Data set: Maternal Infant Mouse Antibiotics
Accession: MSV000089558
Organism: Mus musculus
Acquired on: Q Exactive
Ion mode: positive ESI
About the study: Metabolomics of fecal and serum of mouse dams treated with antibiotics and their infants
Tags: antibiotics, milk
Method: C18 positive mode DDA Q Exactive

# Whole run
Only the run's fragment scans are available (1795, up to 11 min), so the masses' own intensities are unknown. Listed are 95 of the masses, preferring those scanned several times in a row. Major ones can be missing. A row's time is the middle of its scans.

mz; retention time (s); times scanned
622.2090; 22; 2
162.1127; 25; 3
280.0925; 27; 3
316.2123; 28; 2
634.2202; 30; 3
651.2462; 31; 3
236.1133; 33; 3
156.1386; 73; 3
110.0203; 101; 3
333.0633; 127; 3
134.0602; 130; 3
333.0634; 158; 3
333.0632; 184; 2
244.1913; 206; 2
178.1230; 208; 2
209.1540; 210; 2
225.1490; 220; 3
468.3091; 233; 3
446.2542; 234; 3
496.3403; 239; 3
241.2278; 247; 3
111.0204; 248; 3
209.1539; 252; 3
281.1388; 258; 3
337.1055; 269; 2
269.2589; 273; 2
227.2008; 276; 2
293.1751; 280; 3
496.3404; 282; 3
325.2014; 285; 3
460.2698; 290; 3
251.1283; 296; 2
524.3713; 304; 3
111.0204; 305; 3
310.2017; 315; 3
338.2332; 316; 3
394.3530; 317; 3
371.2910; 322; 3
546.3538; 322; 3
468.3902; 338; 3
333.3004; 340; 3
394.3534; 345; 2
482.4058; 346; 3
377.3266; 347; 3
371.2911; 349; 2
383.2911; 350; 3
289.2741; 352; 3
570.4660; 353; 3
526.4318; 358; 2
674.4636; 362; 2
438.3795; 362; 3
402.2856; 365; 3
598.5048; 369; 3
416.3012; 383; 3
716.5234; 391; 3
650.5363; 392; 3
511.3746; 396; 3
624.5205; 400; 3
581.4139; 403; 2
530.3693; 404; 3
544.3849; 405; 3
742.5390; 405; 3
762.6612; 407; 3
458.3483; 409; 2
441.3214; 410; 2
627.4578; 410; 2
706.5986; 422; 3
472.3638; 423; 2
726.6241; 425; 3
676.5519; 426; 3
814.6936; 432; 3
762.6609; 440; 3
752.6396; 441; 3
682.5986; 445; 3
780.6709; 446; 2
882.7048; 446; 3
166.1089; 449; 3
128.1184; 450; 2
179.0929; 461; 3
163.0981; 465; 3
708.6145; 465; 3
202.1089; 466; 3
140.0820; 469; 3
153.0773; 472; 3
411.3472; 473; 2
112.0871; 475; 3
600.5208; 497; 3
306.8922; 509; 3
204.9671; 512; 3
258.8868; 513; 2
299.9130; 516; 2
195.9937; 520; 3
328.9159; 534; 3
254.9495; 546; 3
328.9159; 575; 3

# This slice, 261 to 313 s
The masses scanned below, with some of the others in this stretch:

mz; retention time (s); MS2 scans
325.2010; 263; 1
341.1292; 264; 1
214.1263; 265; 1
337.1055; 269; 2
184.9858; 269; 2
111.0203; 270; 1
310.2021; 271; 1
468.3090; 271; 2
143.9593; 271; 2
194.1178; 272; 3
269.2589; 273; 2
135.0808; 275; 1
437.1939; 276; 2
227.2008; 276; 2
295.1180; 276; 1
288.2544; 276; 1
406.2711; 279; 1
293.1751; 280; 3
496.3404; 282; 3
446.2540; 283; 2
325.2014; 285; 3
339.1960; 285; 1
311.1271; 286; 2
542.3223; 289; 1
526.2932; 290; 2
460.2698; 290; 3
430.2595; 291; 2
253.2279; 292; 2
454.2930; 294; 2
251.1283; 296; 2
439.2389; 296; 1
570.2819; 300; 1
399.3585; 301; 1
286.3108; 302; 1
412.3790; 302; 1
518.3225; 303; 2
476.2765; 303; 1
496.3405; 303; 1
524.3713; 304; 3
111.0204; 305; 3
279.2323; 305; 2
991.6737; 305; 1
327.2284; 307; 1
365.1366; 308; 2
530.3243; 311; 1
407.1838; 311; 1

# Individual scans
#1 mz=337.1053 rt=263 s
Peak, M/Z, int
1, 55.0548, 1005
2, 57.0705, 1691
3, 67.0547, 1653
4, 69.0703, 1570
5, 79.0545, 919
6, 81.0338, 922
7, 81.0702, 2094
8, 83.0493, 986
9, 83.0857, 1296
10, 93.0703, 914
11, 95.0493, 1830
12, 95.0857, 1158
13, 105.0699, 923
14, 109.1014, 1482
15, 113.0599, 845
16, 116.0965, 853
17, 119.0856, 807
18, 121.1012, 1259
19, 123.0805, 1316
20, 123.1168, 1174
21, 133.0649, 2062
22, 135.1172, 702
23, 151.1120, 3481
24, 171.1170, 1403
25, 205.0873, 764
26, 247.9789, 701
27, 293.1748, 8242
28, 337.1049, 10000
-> Best ion formula, uncertain: C18H18NaO5+. A better scan would help confirm this.
Fragment ions:
- 55.0548 = C4H7+
- 57.0705 = C4H9+
- 67.0547 = C5H7+
- 69.0703 = C5H9+
- 79.0545 = C6H7+
- 81.0338 = C5H5O+
- 81.0702 = C6H9+
- 83.0493 = C5H7O+
- 83.0857 = C6H11+
- 93.0703 = C7H9+
- 95.0493 = C6H7O+
- 95.0857 = C7H11+
- 105.0699 = C8H9+
- 109.1014 = C8H13+
- 113.0599 = C6H9O2+
- 119.0856 = C9H11+
- 121.1012 = C9H13+
- 123.0805 = C8H11O+
- 133.0649 = C9H9O+
- 135.1172 = C10H15+
- 151.1120 = C10H15O+
- 171.1170 = C13H15+
- 337.1049 = precursor

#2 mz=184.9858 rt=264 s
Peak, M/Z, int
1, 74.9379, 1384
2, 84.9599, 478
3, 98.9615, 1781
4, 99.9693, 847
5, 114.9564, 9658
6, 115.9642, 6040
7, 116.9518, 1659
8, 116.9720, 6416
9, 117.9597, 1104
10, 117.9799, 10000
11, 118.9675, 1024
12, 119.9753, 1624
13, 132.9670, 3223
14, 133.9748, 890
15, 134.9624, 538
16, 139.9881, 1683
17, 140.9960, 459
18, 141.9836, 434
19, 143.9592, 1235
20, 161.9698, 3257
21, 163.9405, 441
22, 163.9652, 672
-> Reads as inorganic or metal-containing ion.

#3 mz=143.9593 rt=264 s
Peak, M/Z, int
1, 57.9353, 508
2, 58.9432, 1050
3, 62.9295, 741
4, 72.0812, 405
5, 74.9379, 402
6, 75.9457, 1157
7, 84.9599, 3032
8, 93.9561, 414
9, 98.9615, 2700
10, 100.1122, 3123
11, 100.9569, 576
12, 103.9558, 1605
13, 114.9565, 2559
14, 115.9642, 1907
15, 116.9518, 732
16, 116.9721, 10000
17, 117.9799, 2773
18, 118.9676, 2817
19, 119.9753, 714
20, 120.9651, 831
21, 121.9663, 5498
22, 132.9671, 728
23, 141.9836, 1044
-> Reads as inorganic or metal-containing ion.

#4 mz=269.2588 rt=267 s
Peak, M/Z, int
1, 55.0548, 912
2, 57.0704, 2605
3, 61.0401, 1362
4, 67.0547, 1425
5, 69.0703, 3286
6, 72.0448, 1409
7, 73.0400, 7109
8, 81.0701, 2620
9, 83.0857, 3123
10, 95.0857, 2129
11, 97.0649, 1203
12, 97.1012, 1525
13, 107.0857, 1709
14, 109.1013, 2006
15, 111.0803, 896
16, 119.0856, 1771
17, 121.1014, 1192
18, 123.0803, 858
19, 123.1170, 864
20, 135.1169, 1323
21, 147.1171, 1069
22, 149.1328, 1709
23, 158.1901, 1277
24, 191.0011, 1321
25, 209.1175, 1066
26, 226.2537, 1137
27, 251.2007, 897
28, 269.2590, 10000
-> Ion C16H33N2O+, likely [M+H]+ of C16H32N2O; structure open.
Fragment ions:
- 55.0548 = C4H7+
- 57.0704 = C4H9+
- 67.0547 = C5H7+
- 69.0703 = C5H9+
- 72.0448 = C3H6NO+
- 73.0400 = C2H5N2O+
- 81.0701 = C6H9+
- 83.0857 = C6H11+
- 95.0857 = C7H11+
- 97.0649 = C6H9O+
- 97.1012 = C7H13+
- 107.0857 = C8H11+
- 109.1013 = C8H13+
- 111.0803 = C7H11O+
- 119.0856 = C9H11+
- 121.1014 = C9H13+
- 123.0803 = C8H11O+
- 123.1170 = C9H15+
- 135.1169 = C10H15+
- 147.1171 = C11H15+
- 158.1901 = C10H24N+
- 226.2537 = C15H32N+
- 269.2590 = precursor

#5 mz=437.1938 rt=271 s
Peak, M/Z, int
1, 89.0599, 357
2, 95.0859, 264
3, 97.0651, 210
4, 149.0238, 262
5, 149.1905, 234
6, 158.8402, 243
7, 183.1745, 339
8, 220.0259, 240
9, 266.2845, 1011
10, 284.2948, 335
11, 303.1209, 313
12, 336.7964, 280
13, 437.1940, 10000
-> Best ion formula, uncertain: C24H30NaO6+.

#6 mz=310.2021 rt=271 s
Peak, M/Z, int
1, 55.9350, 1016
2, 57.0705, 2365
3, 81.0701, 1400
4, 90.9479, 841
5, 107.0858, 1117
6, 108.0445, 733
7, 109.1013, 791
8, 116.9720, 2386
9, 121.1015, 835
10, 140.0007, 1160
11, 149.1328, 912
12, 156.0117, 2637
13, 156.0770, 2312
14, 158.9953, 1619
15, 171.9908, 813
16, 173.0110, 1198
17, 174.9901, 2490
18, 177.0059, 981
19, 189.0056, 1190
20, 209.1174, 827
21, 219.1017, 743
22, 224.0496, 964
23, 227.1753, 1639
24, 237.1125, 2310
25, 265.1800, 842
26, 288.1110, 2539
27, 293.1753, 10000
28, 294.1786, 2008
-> Ion C17H28NO4+, likely [M+NH4]+ of C17H24O4; structure open. Some main peaks are unassigned, so the spectrum may be mixed.

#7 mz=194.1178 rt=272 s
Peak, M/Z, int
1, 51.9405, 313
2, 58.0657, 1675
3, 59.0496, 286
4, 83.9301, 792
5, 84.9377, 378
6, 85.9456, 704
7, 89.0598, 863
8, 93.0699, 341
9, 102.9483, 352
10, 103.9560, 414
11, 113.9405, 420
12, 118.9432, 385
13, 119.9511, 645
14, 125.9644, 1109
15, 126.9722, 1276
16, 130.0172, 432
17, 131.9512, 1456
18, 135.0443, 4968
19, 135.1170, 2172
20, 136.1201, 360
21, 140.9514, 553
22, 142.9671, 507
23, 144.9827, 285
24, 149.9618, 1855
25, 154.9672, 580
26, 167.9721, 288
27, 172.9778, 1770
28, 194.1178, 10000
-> The ion is C11H16NO2+. A better scan would help confirm this.

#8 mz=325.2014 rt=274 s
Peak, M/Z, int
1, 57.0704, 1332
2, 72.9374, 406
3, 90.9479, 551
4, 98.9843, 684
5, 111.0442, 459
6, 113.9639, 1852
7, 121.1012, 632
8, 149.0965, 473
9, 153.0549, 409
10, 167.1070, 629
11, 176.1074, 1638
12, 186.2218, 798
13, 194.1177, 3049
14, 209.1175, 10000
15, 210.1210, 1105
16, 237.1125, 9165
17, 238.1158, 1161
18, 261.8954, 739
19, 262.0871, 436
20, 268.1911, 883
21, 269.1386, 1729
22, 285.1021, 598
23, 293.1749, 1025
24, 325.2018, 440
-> Ion C18H29O5+, likely [M+H]+ of C18H28O5; structure open. A better scan would help confirm this.
Fragment ions:
- 57.0704 = C4H9+
- 111.0442 = C6H7O2+
- 121.1012 = C9H13+
- 149.0965 = C10H13O+
- 153.0549 = C8H9O3+
- 167.1070 = C10H15O2+
- 209.1175 = C12H17O3+
- 237.1125 = C13H17O4+
- 269.1386 = C14H21O5+
- 293.1749 = C17H25O4+
- 325.2018 = precursor

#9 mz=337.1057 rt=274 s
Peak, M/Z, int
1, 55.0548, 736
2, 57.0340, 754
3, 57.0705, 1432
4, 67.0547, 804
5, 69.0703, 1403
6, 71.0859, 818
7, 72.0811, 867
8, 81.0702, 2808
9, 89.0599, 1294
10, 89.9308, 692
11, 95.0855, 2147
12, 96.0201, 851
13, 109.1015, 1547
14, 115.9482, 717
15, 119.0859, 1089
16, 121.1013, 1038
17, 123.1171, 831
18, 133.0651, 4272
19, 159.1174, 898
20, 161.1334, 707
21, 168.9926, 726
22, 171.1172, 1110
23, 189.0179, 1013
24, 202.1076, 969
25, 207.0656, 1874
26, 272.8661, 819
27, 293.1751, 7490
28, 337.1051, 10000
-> Best ion formula, uncertain: C18H18NaO5+. A better scan would help confirm this.
Fragment ions:
- 55.0548 = C4H7+
- 57.0340 = C3H5O+
- 57.0705 = C4H9+
- 67.0547 = C5H7+
- 69.0703 = C5H9+
- 71.0859 = C5H11+
- 81.0702 = C6H9+
- 95.0855 = C7H11+
- 96.0201 = C5H4O2+•
- 109.1015 = C8H13+
- 119.0859 = C9H11+
- 121.1013 = C9H13+
- 133.0651 = C9H9O+
- 159.1174 = C12H15+
- 171.1172 = C13H15+
- 207.0656 = C11H11O4+
- 337.1051 = precursor

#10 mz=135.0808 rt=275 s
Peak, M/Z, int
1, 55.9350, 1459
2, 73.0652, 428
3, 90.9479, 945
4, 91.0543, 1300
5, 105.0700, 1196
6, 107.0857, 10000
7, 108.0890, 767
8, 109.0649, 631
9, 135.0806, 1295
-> The ion is C9H11O+. Likely class: Benzene and substituted derivatives. May be an in-source fragment.
Fragment ions:
- 91.0543 = C7H7+
- 105.0700 = C8H9+
- 107.0857 = C8H11+
- 109.0649 = C7H9O+
- 135.0806 = precursor

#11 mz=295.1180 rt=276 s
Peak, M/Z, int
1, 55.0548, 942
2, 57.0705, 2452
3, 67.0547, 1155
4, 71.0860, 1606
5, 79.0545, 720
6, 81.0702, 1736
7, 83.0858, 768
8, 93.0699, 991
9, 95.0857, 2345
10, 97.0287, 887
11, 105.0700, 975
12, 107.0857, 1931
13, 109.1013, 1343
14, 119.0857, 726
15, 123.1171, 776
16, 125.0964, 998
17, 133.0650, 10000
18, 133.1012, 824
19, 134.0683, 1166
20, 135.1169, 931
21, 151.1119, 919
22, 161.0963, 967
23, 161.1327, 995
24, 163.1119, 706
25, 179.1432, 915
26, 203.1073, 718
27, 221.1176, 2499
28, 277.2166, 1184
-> Ion C15H19O6+, likely [M+H]+ of C15H18O6; structure open.
Fragment ions:
- 55.0548 = C4H7+
- 57.0705 = C4H9+
- 67.0547 = C5H7+
- 71.0860 = C5H11+
- 79.0545 = C6H7+
- 81.0702 = C6H9+
- 83.0858 = C6H11+
- 93.0699 = C7H9+
- 95.0857 = C7H11+
- 97.0287 = C5H5O2+
- 105.0700 = C8H9+
- 107.0857 = C8H11+
- 109.1013 = C8H13+
- 119.0857 = C9H11+
- 123.1171 = C9H15+
- 125.0964 = C8H13O+
- 133.0650 = C9H9O+
- 133.1012 = C10H13+
- 135.1169 = C10H15+
- 151.1119 = C10H15O+
- 161.0963 = C11H13O+
- 161.1327 = C12H17+
- 163.1119 = C11H15O+
- 179.1432 = C12H19O+
- 203.1073 = C13H15O2+
- 221.1176 = C13H17O3+

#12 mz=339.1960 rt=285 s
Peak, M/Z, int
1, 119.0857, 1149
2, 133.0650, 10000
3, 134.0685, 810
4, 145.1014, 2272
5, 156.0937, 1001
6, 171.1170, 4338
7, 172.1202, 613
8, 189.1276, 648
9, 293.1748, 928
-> The ion is C22H27O3+. Likely class: Benzene and substituted derivatives.
Fragment ions:
- 119.0857 = C9H11+
- 133.0650 = C9H9O+
- 145.1014 = C11H13+
- 156.0937 = C12H12+•
- 171.1170 = C13H15+
- 189.1276 = C13H17O+

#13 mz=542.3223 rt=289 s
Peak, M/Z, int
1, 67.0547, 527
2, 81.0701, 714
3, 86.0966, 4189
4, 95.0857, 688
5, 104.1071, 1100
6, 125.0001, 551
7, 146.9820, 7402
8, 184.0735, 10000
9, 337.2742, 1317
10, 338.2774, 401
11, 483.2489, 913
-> The ion is C26H50NNaO7P+.
Fragment ions:
- 67.0547 = C5H7+
- 81.0701 = C6H9+
- 86.0966 = C5H12N+
- 95.0857 = C7H11+
- 104.1071 = C5H14NO+
- 146.9820 = C2H5NaO4P+
- 337.2742 = C21H37O3+
- 483.2489 = C23H41NaO7P+

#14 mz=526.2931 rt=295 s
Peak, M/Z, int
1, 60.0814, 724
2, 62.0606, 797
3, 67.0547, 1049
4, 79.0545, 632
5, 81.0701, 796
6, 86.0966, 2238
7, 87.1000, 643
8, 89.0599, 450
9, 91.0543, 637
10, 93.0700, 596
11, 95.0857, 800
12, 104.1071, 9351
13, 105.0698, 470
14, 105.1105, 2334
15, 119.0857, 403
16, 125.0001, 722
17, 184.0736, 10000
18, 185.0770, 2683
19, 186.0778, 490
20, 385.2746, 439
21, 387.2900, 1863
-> A weak lead: LPE 22:6, C27H44NO7P, [M+H]+.
Fragment ions:
- 60.0814 = C3H10N+
- 62.0606 = C2H8NO+
- 67.0547 = C5H7+
- 79.0545 = C6H7+
- 81.0701 = C6H9+
- 86.0966 = C5H12N+
- 91.0543 = C7H7+
- 93.0700 = C7H9+
- 95.0857 = C7H11+
- 104.1071 = C5H14NO+
- 105.0698 = C8H9+
- 119.0857 = C9H11+
- 125.0001 = C2H6O4P+
- 184.0736 = C5H15NO4P+
- 385.2746 = C25H37O3+
- 387.2900 = C25H39O3+

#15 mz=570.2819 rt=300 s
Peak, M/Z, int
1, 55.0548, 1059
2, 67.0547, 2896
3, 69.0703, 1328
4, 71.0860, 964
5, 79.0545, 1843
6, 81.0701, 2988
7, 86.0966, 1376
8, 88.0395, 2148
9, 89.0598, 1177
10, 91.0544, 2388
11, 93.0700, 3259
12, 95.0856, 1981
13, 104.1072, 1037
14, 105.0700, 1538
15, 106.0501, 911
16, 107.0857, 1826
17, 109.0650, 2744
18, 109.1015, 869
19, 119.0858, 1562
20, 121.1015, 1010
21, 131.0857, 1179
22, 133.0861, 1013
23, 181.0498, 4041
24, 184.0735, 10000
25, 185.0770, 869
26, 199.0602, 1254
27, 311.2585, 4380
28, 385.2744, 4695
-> Small ions: 133.0861 C6H13O3+, 131.0857 C10H11+, 121.1015 C9H13+, 119.0858 C9H11+, 109.1015 C8H13+, 109.0650 C7H9O+, 107.0857 C8H11+, 106.0501 C3H8NO3+, 105.0700 C8H9+, 104.1072 C5H14NO+, 95.0856 C7H11+, 93.0700 C7H9+, 91.0544 C7H7+, 89.0598 C4H9O2+, 88.0395 C3H6NO2+, 86.0966 C5H12N+, 81.0701 C6H9+, 79.0545 C6H7+, 71.0860 C5H11+, 69.0703 C5H9+, 67.0547 C5H7+, 55.0548 C4H7+. Candidate ion formulas, none certain: C30H40N3O8+, score 0.34.

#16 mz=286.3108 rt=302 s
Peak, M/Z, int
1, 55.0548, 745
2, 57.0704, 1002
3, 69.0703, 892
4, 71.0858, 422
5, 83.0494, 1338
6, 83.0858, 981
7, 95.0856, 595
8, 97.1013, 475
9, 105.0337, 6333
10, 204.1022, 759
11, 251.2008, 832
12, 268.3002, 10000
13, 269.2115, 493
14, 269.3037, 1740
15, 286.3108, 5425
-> Ion C18H40NO+, likely [M+H]+ of C18H39NO; structure open.
Fragment ions:
- 55.0548 = C4H7+
- 57.0704 = C4H9+
- 69.0703 = C5H9+
- 71.0858 = C5H11+
- 83.0858 = C6H11+
- 95.0856 = C7H11+
- 97.1013 = C7H13+
- 268.3002 = C18H38N+
- 286.3108 = precursor
Ranked candidates for C18H39NO [M+H]+:
- 0.06 18-aminooctadecan-7-ol, CCCCCCC(O)CCCCCCCCCCCN
- 0.94 other

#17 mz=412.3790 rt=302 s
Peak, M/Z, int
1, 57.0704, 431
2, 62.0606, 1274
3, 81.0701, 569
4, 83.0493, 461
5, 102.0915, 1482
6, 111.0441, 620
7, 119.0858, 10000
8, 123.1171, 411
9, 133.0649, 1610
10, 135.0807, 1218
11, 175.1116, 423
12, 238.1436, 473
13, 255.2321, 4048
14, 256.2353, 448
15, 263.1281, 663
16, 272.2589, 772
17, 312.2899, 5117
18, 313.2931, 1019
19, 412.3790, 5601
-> Ion C25H50NO3+, likely [M+H]+ of C25H49NO3; structure open.
Fragment ions:
- 57.0704 = C4H9+
- 62.0606 = C2H8NO+
- 81.0701 = C6H9+
- 83.0493 = C5H7O+
- 102.0915 = C5H12NO+
- 111.0441 = C6H7O2+
- 119.0858 = C9H11+
- 123.1171 = C9H15+
- 133.0649 = C9H9O+
- 135.0807 = C9H11O+
- 175.1116 = C12H15O+
- 255.2321 = C16H31O2+
- 272.2589 = C16H34NO2+
- 312.2899 = C19H38NO2+
- 412.3790 = precursor
Ranked candidates for C25H49NO3 [M+H]+:
- 0.15 CCCCCCCCCCCCCC(=O)OCCN1C(C)(C)CC(O)CC1(C)C (in silico)
- 0.85 other

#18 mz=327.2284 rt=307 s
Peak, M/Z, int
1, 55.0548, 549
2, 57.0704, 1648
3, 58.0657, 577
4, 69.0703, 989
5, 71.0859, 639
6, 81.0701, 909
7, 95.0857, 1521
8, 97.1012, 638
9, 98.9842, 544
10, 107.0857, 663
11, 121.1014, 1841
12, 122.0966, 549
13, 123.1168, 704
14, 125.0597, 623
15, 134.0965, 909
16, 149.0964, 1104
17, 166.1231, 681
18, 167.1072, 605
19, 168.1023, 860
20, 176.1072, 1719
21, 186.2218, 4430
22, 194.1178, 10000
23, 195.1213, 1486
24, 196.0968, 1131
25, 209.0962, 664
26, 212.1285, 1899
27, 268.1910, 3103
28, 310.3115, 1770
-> Candidate ion formulas, none certain: C17H31N2O4+, score 0.52. Under C17H31N2O4+: peaks explained: 268.1910 C15H26NO3+, 212.1285 C11H18NO3+, 196.0968 C10H14NO3+, 194.1178 C11H16NO2+, 186.2218 C12H28N+, 176.1072 C11H14NO+, 168.1023 C9H14NO2+, 167.1072 C10H15O2+, 166.1231 C10H16NO+, 149.0964 C10H13O+, 134.0965 C9H12N+, 125.0597 C7H9O2+, 123.1168 C9H15+, 122.0966 C8H12N+, 121.1014 C9H13+, 107.0857 C8H11+, 97.1012 C7H13+, 95.0857 C7H11+, 81.0701 C6H9+, 71.0859 C5H11+, 69.0703 C5H9+, 58.0657 C3H8N+, 57.0704 C4H9+, 55.0548 C4H7+. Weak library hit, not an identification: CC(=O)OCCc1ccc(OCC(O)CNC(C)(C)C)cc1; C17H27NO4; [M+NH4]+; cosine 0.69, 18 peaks.

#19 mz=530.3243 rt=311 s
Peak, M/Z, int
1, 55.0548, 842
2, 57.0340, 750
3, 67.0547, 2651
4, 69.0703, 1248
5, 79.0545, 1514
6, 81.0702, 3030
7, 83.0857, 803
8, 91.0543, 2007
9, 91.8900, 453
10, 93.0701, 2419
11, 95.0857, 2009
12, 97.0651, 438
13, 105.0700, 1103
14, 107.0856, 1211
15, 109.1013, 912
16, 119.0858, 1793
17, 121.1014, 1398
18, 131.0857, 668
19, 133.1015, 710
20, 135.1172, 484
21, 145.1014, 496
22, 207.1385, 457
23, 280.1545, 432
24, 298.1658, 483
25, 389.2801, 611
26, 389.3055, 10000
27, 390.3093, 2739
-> Fragments are those of a lysophosphatidylethanolamine. Mass fits LPE 22:4, C27H48NO7P, as [M+H]+.
Fragment ions:
- 55.0548 = C4H7+
- 57.0340 = C3H5O+
- 67.0547 = C5H7+
- 69.0703 = C5H9+
- 79.0545 = C6H7+
- 81.0702 = C6H9+
- 83.0857 = C6H11+
- 91.0543 = C7H7+
- 93.0701 = C7H9+
- 95.0857 = C7H11+
- 97.0651 = C6H9O+
- 105.0700 = C8H9+
- 107.0856 = C8H11+
- 109.1013 = C8H13+
- 119.0858 = C9H11+
- 121.1014 = C9H13+
- 131.0857 = C10H11+
- 133.1015 = C10H13+
- 135.1172 = C10H15+
- 145.1014 = C11H13+
- 207.1385 = C13H19O2+
- 280.1545 = C15H22NO4+
- 389.3055 = C25H41O3+

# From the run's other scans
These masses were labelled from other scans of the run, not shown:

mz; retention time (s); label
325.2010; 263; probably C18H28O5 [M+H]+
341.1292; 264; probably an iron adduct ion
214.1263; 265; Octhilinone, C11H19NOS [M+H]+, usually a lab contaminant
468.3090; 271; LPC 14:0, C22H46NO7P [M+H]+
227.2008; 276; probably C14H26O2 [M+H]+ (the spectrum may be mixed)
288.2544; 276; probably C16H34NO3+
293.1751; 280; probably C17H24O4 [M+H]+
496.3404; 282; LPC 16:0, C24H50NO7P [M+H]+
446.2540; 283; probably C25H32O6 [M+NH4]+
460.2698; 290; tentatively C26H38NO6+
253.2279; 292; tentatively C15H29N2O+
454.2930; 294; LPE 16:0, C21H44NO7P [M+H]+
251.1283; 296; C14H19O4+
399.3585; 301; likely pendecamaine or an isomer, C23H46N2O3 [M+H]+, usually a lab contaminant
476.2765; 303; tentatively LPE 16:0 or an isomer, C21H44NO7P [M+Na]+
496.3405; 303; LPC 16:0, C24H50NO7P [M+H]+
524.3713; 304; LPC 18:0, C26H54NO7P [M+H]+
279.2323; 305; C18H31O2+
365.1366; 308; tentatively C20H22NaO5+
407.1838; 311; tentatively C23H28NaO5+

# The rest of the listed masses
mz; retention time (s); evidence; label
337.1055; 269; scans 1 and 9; tentatively C18H18NaO5+
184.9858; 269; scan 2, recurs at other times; probably an inorganic or metal-containing ion (perhaps background, or a peak's tail)
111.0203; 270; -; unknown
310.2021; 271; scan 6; probably C17H24O4 [M+NH4]+ (the spectrum may be mixed)
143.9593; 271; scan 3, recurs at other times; probably an inorganic or metal-containing ion (perhaps background, or a peak's tail)
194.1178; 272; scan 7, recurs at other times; probably C11H16NO2+ (perhaps background, or a peak's tail)
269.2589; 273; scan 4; probably C16H32N2O [M+H]+
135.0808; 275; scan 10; C9H11O+
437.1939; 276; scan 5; tentatively C24H30NaO6+
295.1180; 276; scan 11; probably C15H18O6 [M+H]+
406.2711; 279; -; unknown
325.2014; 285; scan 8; probably C18H28O5 [M+H]+
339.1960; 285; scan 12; C22H27O3+
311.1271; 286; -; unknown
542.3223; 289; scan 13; C26H50NNaO7P+
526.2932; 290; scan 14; tentatively LPE 22:6, C27H44NO7P [M+H]+
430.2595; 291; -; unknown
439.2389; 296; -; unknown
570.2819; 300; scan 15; unknown
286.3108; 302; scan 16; probably C18H39NO [M+H]+
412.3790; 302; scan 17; probably C25H49NO3 [M+H]+
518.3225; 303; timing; probably [M+Na]+ of the molecule that gives 496.3405 (LPC 16:0)
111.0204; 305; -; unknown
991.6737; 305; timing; probably [2M+H]+ of the molecule that gives 496.3405 (LPC 16:0)
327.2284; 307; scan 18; unknown
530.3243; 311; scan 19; LPE 22:4, C27H48NO7P [M+H]+

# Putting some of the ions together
- At 303 s, 3 masses probably come from one molecule, LPC 16:0 (C24H50NO7P): 496.3405 [M+H]+, 518.3225 [M+Na]+ and 991.6737 [2M+H]+.